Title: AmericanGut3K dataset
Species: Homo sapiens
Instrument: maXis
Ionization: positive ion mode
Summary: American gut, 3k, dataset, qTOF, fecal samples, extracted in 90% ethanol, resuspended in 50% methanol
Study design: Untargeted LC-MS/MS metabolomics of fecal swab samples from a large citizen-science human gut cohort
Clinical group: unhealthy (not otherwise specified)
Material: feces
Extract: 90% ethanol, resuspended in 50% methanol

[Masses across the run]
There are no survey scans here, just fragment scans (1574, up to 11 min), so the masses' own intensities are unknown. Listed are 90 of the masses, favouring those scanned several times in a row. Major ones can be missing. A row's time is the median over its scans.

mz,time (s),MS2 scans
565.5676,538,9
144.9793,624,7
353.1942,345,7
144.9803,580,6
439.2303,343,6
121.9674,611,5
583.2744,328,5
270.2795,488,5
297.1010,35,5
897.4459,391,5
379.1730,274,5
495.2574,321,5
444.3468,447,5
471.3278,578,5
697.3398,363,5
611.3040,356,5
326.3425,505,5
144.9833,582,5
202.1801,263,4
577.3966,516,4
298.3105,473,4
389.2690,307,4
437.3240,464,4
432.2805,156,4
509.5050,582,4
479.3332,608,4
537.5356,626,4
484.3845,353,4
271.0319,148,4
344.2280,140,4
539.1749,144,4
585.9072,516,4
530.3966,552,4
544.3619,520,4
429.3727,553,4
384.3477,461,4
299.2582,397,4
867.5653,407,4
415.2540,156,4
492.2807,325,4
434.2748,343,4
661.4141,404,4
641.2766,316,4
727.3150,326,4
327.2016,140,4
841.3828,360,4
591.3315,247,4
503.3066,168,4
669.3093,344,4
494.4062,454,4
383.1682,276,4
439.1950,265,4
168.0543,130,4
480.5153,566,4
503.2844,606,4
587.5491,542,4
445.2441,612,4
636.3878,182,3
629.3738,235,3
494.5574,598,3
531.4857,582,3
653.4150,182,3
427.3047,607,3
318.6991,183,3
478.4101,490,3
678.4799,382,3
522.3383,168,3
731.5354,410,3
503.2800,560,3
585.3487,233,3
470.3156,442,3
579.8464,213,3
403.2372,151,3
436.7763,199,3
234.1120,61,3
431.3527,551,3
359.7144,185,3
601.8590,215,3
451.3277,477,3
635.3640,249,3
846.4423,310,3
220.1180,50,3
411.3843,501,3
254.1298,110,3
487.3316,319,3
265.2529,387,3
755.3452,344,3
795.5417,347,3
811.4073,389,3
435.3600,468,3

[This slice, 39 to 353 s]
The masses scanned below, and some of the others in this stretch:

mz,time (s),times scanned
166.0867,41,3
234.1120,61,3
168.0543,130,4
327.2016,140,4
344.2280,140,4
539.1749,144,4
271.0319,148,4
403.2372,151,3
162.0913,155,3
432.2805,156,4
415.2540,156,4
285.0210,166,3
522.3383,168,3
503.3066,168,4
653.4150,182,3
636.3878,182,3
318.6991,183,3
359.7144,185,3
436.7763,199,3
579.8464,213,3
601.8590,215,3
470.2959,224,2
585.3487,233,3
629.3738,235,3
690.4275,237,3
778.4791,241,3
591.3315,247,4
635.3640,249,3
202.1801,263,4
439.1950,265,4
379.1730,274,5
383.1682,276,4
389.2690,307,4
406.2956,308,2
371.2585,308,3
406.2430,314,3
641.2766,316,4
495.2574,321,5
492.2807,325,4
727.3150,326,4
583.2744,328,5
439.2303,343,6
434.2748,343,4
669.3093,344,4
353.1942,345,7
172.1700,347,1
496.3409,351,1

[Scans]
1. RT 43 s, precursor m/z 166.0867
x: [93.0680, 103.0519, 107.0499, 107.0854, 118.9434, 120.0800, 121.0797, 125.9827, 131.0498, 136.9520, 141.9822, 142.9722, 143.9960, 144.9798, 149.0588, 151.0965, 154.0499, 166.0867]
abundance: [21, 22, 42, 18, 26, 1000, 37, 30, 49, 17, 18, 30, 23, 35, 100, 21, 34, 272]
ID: Putatively Phenylalanine (C9H11NO2, [M+H]+): NC(Cc1ccccc1)C(=O)O.
Assigned peaks: 107.0499: C7H7O+ | 120.0800: C8H10N+ | 131.0498: C9H7O+ | 149.0588: C9H9O2+ | 166.0867: precursor

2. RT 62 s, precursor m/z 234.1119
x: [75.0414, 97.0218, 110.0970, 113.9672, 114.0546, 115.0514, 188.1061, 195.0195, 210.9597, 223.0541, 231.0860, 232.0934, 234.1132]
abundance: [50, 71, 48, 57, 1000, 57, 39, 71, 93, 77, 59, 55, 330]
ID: Likely formula C13H15NO3 ([M+H]+, ion C13H16NO3+). (p = 0.71).
Assigned peaks: 110.0970: C7H12N+ | 114.0546: C5H8NO2+ | 234.1132: precursor

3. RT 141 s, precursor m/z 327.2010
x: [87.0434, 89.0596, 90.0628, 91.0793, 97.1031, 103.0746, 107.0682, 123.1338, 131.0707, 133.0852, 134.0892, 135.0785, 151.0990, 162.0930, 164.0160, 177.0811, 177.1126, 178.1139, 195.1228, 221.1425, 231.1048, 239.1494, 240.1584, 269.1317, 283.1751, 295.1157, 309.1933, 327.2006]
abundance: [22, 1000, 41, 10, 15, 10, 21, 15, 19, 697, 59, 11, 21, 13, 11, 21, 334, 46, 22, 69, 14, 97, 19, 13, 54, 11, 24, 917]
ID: Composition C14H31O8+; not identified further. (p = 1.00). Likely class: Organooxygen compounds.
Assigned peaks: 89.0596: C4H9O2+ | 133.0852: C6H13O3+ | 177.1126: C8H17O4+ | 239.1494: C10H23O6+ | 283.1751: C12H27O7+ | 327.2006: precursor

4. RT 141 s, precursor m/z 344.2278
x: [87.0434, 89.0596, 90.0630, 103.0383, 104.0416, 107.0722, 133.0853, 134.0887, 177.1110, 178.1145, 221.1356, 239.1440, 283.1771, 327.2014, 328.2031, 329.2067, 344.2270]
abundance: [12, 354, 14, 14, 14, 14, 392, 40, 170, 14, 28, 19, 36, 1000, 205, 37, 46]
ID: C14H30O8, seen as [M+NH4]+; assigned to heptaethylene glycol, OCCOCCOCCOCCOCCOCCOCCO. (p = 0.97). Likely class: Organooxygen compounds.
Assigned peaks: 89.0596: C4H9O2+ (*CCOCCO) | 133.0853: C6H13O3+ (*CCOCCOCCO) | 177.1110: C8H17O4+ (*CCOCCOCCOCCO) | 327.2014: C14H31O8+ | 344.2270: precursor
Candidates for C14H30O8 [M+NH4]+, with the chance of each: heptaethylene glycol, OCCOCCOCCOCCOCCOCCOCCO (0.97) | something else (0.03)

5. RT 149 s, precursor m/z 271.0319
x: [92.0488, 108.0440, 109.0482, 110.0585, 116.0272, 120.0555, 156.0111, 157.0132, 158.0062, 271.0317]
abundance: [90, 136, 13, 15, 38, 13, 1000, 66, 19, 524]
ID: sulfamethizole, C9H10N4O2S2, [M+H]+, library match (level 2). SMILES Cc1nnc(NS(=O)(=O)c2ccc(N)cc2)s1.
Assigned peaks: 92.0488: C6H6N+ (*c1ccc(N)cc1) | 108.0440: C6H6NO+ | 116.0272: C3H6N3S+ | 156.0111: C6H6NO2S+ (*S(=O)(=O)c1ccc(N)cc1) | 271.0317: precursor

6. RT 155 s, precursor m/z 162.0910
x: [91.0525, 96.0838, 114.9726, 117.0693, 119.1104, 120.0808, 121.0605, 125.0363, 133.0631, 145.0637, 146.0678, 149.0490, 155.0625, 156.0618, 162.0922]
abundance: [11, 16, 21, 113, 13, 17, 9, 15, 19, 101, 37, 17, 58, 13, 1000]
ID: Likely formula C10H11NO ([M+H]+, ion C10H12NO+). A better scan would help confirm this. (p = 0.91).
Assigned peaks: 117.0693: C9H9+ | 120.0808: C8H10N+ | 145.0637: C10H9O+ | 162.0922: precursor

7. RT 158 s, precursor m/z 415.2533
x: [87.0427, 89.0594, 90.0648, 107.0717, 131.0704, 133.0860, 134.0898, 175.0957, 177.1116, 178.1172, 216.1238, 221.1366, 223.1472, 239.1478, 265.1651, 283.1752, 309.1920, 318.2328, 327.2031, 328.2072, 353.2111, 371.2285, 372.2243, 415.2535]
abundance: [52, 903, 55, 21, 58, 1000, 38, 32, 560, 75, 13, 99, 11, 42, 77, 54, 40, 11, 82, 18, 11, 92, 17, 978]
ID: C18H38O10, seen as [M+H]+. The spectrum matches Nonaethylene glycol, C(COCCOCCO)OCCOCCOCCOCCOCCOCCO (MSI level 2).
Assigned peaks: 89.0594: C4H9O2+ (*CCOCCO) | 131.0704: C6H11O3+ | 133.0860: C6H13O3+ (*CCOCCOCCO) | 175.0957: C8H15O4+ | 177.1116: C8H17O4+ (*CCOCCOCCOCCO) | 221.1366: C10H21O5+ (*CCOCCOCCOCCOCCO) | 239.1478: C10H23O6+ (*OCCOCCOCCOCCOCCO) | 265.1651: C12H25O6+ (*CCOCCOCCOCCOCCOCCO) | 283.1752: C12H27O7+ (*OCCOCCOCCOCCOCCOCCO) | 309.1920: C14H29O7+ (*CCOCCOCCOCCOCCOCCOCCO) | 371.2285: C16H35O9+ | 415.2535: precursor

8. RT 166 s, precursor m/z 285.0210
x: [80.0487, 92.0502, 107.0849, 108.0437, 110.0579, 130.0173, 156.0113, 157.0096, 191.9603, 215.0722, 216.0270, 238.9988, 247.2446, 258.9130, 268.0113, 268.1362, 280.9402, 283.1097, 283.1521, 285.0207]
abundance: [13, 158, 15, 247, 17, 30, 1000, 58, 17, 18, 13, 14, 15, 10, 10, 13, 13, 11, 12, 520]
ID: Level 2: Sulfachloropyridazine | C10H9ClN4O2S | [M+H]+ | Nc1ccc(S(=O)(=O)Nc2ccc(Cl)nn2)cc1.
Assigned peaks: 92.0502: C6H6N+ (*c1ccc(N)cc1) | 108.0437: C6H6NO+ | 130.0173: C4H5ClN3+ (*Nc1ccc(Cl)nn1) | 156.0113: C6H6NO2S+ (*S(=O)(=O)c1ccc(N)cc1) | 285.0207: precursor

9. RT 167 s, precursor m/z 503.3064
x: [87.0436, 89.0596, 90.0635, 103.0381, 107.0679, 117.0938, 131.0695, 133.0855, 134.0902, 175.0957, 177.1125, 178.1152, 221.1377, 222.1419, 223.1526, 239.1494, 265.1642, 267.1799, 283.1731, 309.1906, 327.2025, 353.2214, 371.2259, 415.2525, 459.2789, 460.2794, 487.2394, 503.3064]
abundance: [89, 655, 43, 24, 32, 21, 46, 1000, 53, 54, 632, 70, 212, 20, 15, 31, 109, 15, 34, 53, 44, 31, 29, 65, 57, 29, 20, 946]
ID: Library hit: undecaethylene glycol; C22H46O12; [M+H]+; OCCOCCOCCOCCOCCOCCOCCOCCOCCOCCOCCO.
Assigned peaks: 87.0436: C4H7O2+ | 89.0596: C4H9O2+ (*CCOCCO) | 131.0695: C6H11O3+ | 133.0855: C6H13O3+ (*CCOCCOCCO) | 175.0957: C8H15O4+ | 177.1125: C8H17O4+ (*CCOCCOCCOCCO) | 221.1377: C10H21O5+ (*CCOCCOCCOCCOCCO) | 239.1494: C10H23O6+ (*OCCOCCOCCOCCOCCO) | 265.1642: C12H25O6+ (*CCOCCOCCOCCOCCOCCO) | 283.1731: C12H27O7+ (*OCCOCCOCCOCCOCCOCCO) | 327.2025: C14H31O8+ (*OCCOCCOCCOCCOCCOCCOCCO) | 503.3064: precursor

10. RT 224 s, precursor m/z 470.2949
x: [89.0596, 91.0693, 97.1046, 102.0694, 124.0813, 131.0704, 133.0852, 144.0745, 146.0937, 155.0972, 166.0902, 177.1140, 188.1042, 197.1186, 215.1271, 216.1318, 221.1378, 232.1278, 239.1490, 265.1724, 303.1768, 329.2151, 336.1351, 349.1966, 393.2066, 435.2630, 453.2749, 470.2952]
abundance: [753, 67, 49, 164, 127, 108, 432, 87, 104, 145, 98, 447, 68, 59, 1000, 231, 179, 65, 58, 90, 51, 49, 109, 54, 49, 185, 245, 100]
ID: Composition C21H44NO10+; not identified further. (p = 0.95).
Assigned peaks: 89.0596: C4H9O2+ | 131.0704: C6H11O3+ | 133.0852: C6H13O3+ | 177.1140: C11H15NO+• | 215.1271: C11H19O4+ | 221.1378: C10H21O5+ | 239.1490: C10H23O6+ | 470.2952: precursor

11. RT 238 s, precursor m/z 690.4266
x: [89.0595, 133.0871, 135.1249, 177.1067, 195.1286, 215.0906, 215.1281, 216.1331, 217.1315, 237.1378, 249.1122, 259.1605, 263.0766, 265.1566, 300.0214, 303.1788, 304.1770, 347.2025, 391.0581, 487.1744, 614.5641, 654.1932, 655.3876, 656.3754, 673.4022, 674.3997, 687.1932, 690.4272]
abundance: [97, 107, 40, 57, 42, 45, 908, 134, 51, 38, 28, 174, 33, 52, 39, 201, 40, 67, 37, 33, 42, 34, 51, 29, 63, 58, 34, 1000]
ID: Likely formula C31H60O15 ([M+NH4]+, ion C31H64NO15+). (p = 0.90).
Assigned peaks: 89.0595: C4H9O2+ | 215.0906: C10H15O5+ | 215.1281: C11H19O4+ | 265.1566: C19H21O+ | 303.1788: C15H27O6+ | 304.1770: C14H26NO6+ | 655.3876: C31H59O14+ | 673.4022: C31H61O15+ | 690.4272: precursor
Candidates for C31H60O15 [M+NH4]+, with the chance of each: O=C(O)CCCCCCCC(=O)OCCOCCOCCOCCOCCOCCOCCOCCOCCOCCOCCO (in silico) (0.19) | something else (0.81)

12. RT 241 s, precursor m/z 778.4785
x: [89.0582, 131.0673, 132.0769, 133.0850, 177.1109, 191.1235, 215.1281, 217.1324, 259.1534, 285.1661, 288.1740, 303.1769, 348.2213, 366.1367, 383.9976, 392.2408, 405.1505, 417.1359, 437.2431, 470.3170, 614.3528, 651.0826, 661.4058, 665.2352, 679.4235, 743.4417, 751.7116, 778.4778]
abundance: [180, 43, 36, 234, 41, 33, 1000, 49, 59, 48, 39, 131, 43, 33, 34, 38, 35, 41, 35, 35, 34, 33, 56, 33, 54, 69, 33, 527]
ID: Likely formula C35H68O17 ([M+NH4]+, ion C35H72NO17+). (p = 0.91).
Assigned peaks: 133.0850: C6H13O3+ | 177.1109: C8H17O4+ | 215.1281: C11H19O4+ | 259.1534: C13H23O5+ | 679.4235: C34H63O13+ | 743.4417: C35H67O16+ | 778.4778: precursor
Candidates for C35H68O17 [M+NH4]+, with the chance of each: O=C(O)CCCCCCCC(=O)OCCOCCOCCOCCOCCOCCOCCOCCOCCOCCOCCOCCOCCO (in silico) (0.22) | something else (0.78)

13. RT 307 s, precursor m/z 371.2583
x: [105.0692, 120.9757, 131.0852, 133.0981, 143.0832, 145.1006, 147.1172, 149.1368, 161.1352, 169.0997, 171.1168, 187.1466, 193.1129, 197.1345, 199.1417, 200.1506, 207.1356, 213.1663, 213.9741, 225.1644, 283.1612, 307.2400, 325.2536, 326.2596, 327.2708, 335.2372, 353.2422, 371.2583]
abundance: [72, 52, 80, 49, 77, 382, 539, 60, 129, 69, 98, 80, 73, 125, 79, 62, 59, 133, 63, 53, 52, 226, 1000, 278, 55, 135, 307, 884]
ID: Composition C24H35O3+; not identified further. Possibly formed in the source. (p = 1.00).
Assigned peaks: 105.0692: C8H9+ | 131.0852: C10H11+ | 145.1006: C11H13+ | 147.1172: C11H15+ | 171.1168: C13H15+ | 225.1644: C17H21+ | 307.2400: C23H31+ | 325.2536: C23H33O+ | 335.2372: C24H31O+ | 371.2583: precursor

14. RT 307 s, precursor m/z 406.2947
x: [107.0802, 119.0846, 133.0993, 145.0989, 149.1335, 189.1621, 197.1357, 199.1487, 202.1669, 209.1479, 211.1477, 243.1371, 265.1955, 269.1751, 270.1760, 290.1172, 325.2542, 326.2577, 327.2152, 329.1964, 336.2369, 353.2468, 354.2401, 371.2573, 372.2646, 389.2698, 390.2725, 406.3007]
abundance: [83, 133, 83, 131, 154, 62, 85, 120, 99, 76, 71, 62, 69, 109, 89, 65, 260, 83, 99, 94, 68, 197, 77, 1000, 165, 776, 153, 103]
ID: Likely formula C24H36O4 ([M+NH4]+, ion C24H40NO4+). (p = 0.93).
Assigned peaks: 119.0846: C9H11+ | 199.1487: C15H19+ | 211.1477: C16H19+ | 269.1751: C15H25O4+ | 325.2542: C23H33O+ | 353.2468: C24H33O2+ | 354.2401: C23H32NO2+ | 371.2573: C24H35O3+ | 372.2646: C24H36O3+• | 389.2698: C24H37O4+
Candidates for C24H36O4 [M+NH4]+, with the chance of each: 3,12-Diketocholanic acid, CC(CCC(=O)O)C1CCC2C3CCC4CC(=O)CCC4(C)C3CC(=O)C12C (0.40) | 3,7-Diketocholanic acid, CC(CCC(=O)O)C1CCC2C3C(=O)CC4CC(=O)CCC4(C)C3CCC12C (0.03) | something else (0.57)

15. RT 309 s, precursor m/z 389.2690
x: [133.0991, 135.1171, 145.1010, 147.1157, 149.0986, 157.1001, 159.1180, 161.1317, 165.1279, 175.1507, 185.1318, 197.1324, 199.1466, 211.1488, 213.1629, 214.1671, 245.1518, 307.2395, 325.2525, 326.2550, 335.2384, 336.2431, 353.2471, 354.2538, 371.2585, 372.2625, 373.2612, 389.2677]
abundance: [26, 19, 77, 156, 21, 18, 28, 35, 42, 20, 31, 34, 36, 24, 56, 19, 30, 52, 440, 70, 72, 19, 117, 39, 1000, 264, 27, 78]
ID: Comes out with scan 14, and the two masses fit one molecule, C24H36O4, as [M+NH4]+ there and [M+H]+ here. That would make the ion C24H37O4+.
Assigned peaks: 145.1010: C11H13+ | 147.1157: C11H15+ | 165.1279: C11H17O+ | 213.1629: C16H21+ | 325.2525: C23H33O+ | 335.2384: C24H31O+ | 353.2471: C24H33O2+ | 371.2585: C24H35O3+ | 389.2677: precursor

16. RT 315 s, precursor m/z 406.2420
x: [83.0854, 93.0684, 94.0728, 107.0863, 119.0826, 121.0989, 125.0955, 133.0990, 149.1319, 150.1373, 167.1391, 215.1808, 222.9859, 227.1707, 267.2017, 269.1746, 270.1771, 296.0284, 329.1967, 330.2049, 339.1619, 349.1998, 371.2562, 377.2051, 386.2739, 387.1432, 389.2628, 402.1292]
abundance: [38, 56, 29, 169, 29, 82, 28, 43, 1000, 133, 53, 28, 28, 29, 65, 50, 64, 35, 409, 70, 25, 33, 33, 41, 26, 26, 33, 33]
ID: Likely formula C19H32O8 ([M+NH4]+, ion C19H36NO8+). (p = 0.95).
Assigned peaks: 107.0863: C8H11+ | 149.1319: C11H17+ | 269.1746: C15H25O4+ | 329.1967: C17H29O6+

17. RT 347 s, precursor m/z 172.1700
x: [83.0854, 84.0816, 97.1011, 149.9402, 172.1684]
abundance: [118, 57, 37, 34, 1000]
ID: Likely formula C10H21NO ([M+H]+, ion C10H22NO+). (p = 0.90).
Assigned peaks: 83.0854: C6H11+ | 84.0816: C5H10N+ | 97.1011: C7H13+ | 172.1684: precursor
Candidates for C10H21NO [M+H]+, with the chance of each: 5-hydroxy-2-n-pentyl-piperidine, CCCCCC1CCC(O)CN1 (0.07) | 1-[(2R)-piperidin-2-yl]pentan-2-ol, CCCC(O)CC1CCCCN1 (0.06) | 6-pyrrolidin-1-ylhexan-1-ol, OCCCCCCN1CCCC1 (in silico) (0.06) | something else (0.81)

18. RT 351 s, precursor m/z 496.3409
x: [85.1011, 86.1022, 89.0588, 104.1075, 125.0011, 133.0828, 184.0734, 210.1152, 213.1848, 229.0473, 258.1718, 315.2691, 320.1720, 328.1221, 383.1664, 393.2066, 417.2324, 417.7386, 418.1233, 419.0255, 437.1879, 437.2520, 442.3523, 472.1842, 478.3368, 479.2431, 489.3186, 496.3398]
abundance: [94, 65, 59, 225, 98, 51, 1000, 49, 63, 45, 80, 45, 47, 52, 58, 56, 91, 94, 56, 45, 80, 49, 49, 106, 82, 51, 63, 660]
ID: Lipid: LPC 16:0 (C24H50NO7P, [M+H]+).
Assigned peaks: 85.1011: C6H13+ | 104.1075: C5H14NO+ | 184.0734: C5H15NO4P+ | 213.1848: C13H25O2+ | 229.0473: C6H14O7P+ | 315.2691: C22H35O+ | 496.3398: precursor

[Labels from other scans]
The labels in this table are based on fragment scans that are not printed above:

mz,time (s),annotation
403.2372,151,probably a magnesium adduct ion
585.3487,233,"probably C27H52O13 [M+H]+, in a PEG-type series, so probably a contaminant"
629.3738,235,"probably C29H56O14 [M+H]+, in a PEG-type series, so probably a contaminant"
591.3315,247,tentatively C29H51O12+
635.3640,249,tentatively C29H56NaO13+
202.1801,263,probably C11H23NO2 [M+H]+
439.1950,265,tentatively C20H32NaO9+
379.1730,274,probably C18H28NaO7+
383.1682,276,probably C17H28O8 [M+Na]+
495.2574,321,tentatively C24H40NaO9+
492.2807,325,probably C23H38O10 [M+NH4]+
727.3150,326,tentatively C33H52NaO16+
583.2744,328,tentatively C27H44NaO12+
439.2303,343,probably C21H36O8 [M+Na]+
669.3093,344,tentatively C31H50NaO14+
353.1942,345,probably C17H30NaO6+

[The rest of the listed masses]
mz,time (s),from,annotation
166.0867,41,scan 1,"putatively Phenylalanine, C9H11NO2 [M+H]+"
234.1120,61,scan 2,probably C13H15NO3 [M+H]+
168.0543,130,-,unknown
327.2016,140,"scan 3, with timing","probably [M+H]+ of the molecule that gives 344.2280 (heptaethylene glycol), usually a lab contaminant"
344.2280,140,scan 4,"heptaethylene glycol, C14H30O8 [M+NH4]+, usually a lab contaminant"
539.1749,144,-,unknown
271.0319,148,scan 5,"putatively sulfamethizole, C9H10N4O2S2 [M+H]+, often an added standard"
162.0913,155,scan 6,probably C10H11NO [M+H]+
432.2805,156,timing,"probably [M+NH4]+ of the molecule that gives 415.2540 (putatively Nonaethylene glycol), usually a lab contaminant"
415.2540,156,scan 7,"putatively Nonaethylene glycol, C18H38O10 [M+H]+, usually a lab contaminant"
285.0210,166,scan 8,"putatively Sulfachloropyridazine, C10H9ClN4O2S [M+H]+, often an added standard"
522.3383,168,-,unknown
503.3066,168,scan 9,"putatively undecaethylene glycol, C22H46O12 [M+H]+, usually a lab contaminant"
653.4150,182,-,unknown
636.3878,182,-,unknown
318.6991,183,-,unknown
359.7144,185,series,"probably an ethoxylated polymer, one of a series 44.026 Da apart in neutral mass"
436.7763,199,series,"probably an ethoxylated polymer, one of a series 44.026 Da apart in neutral mass"
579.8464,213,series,"probably an ethoxylated polymer, one of a series 44.026 Da apart in neutral mass"
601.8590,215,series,"probably an ethoxylated polymer, one of a series 44.026 Da apart in neutral mass"
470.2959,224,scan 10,C21H44NO10+
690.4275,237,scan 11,"probably C31H60O15 [M+NH4]+, in a PEG-type series, so probably a contaminant"
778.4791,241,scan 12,"probably C35H68O17 [M+NH4]+, in a PEG-type series, so probably a contaminant"
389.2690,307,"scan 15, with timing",probably [M+H]+ of the molecule that gives 406.2956 (C24H36O4)
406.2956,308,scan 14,probably C24H36O4 [M+NH4]+
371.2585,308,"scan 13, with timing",probably [M+H-H2O]+ of the molecule that gives 406.2956 (C24H36O4)
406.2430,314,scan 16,probably C19H32O8 [M+NH4]+
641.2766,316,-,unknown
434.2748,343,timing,probably [M+NH4]+ of the molecule that gives 439.2303 (C21H36O8)
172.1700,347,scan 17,probably C10H21NO [M+H]+
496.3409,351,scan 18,"LPC 16:0, C24H50NO7P [M+H]+"

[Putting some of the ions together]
- At 140 s, 2 masses probably come from one molecule, heptaethylene glycol (C14H30O8), usually a lab contaminant: 344.2280 [M+NH4]+ and 327.2016 [M+H]+.
- At 156 s, 2 masses probably come from one molecule, putatively Nonaethylene glycol (C18H38O10), usually a lab contaminant: 415.2540 [M+H]+ and 432.2805 [M+NH4]+.
- At 308 s, 3 masses probably come from one molecule, C24H36O4: 406.2956 [M+NH4]+, 389.2690 [M+H]+ and 371.2585 [M+H-H2O]+.
- At 343 s, 2 masses probably come from one molecule, C21H36O8: 439.2303 [M+Na]+ and 434.2748 [M+NH4]+.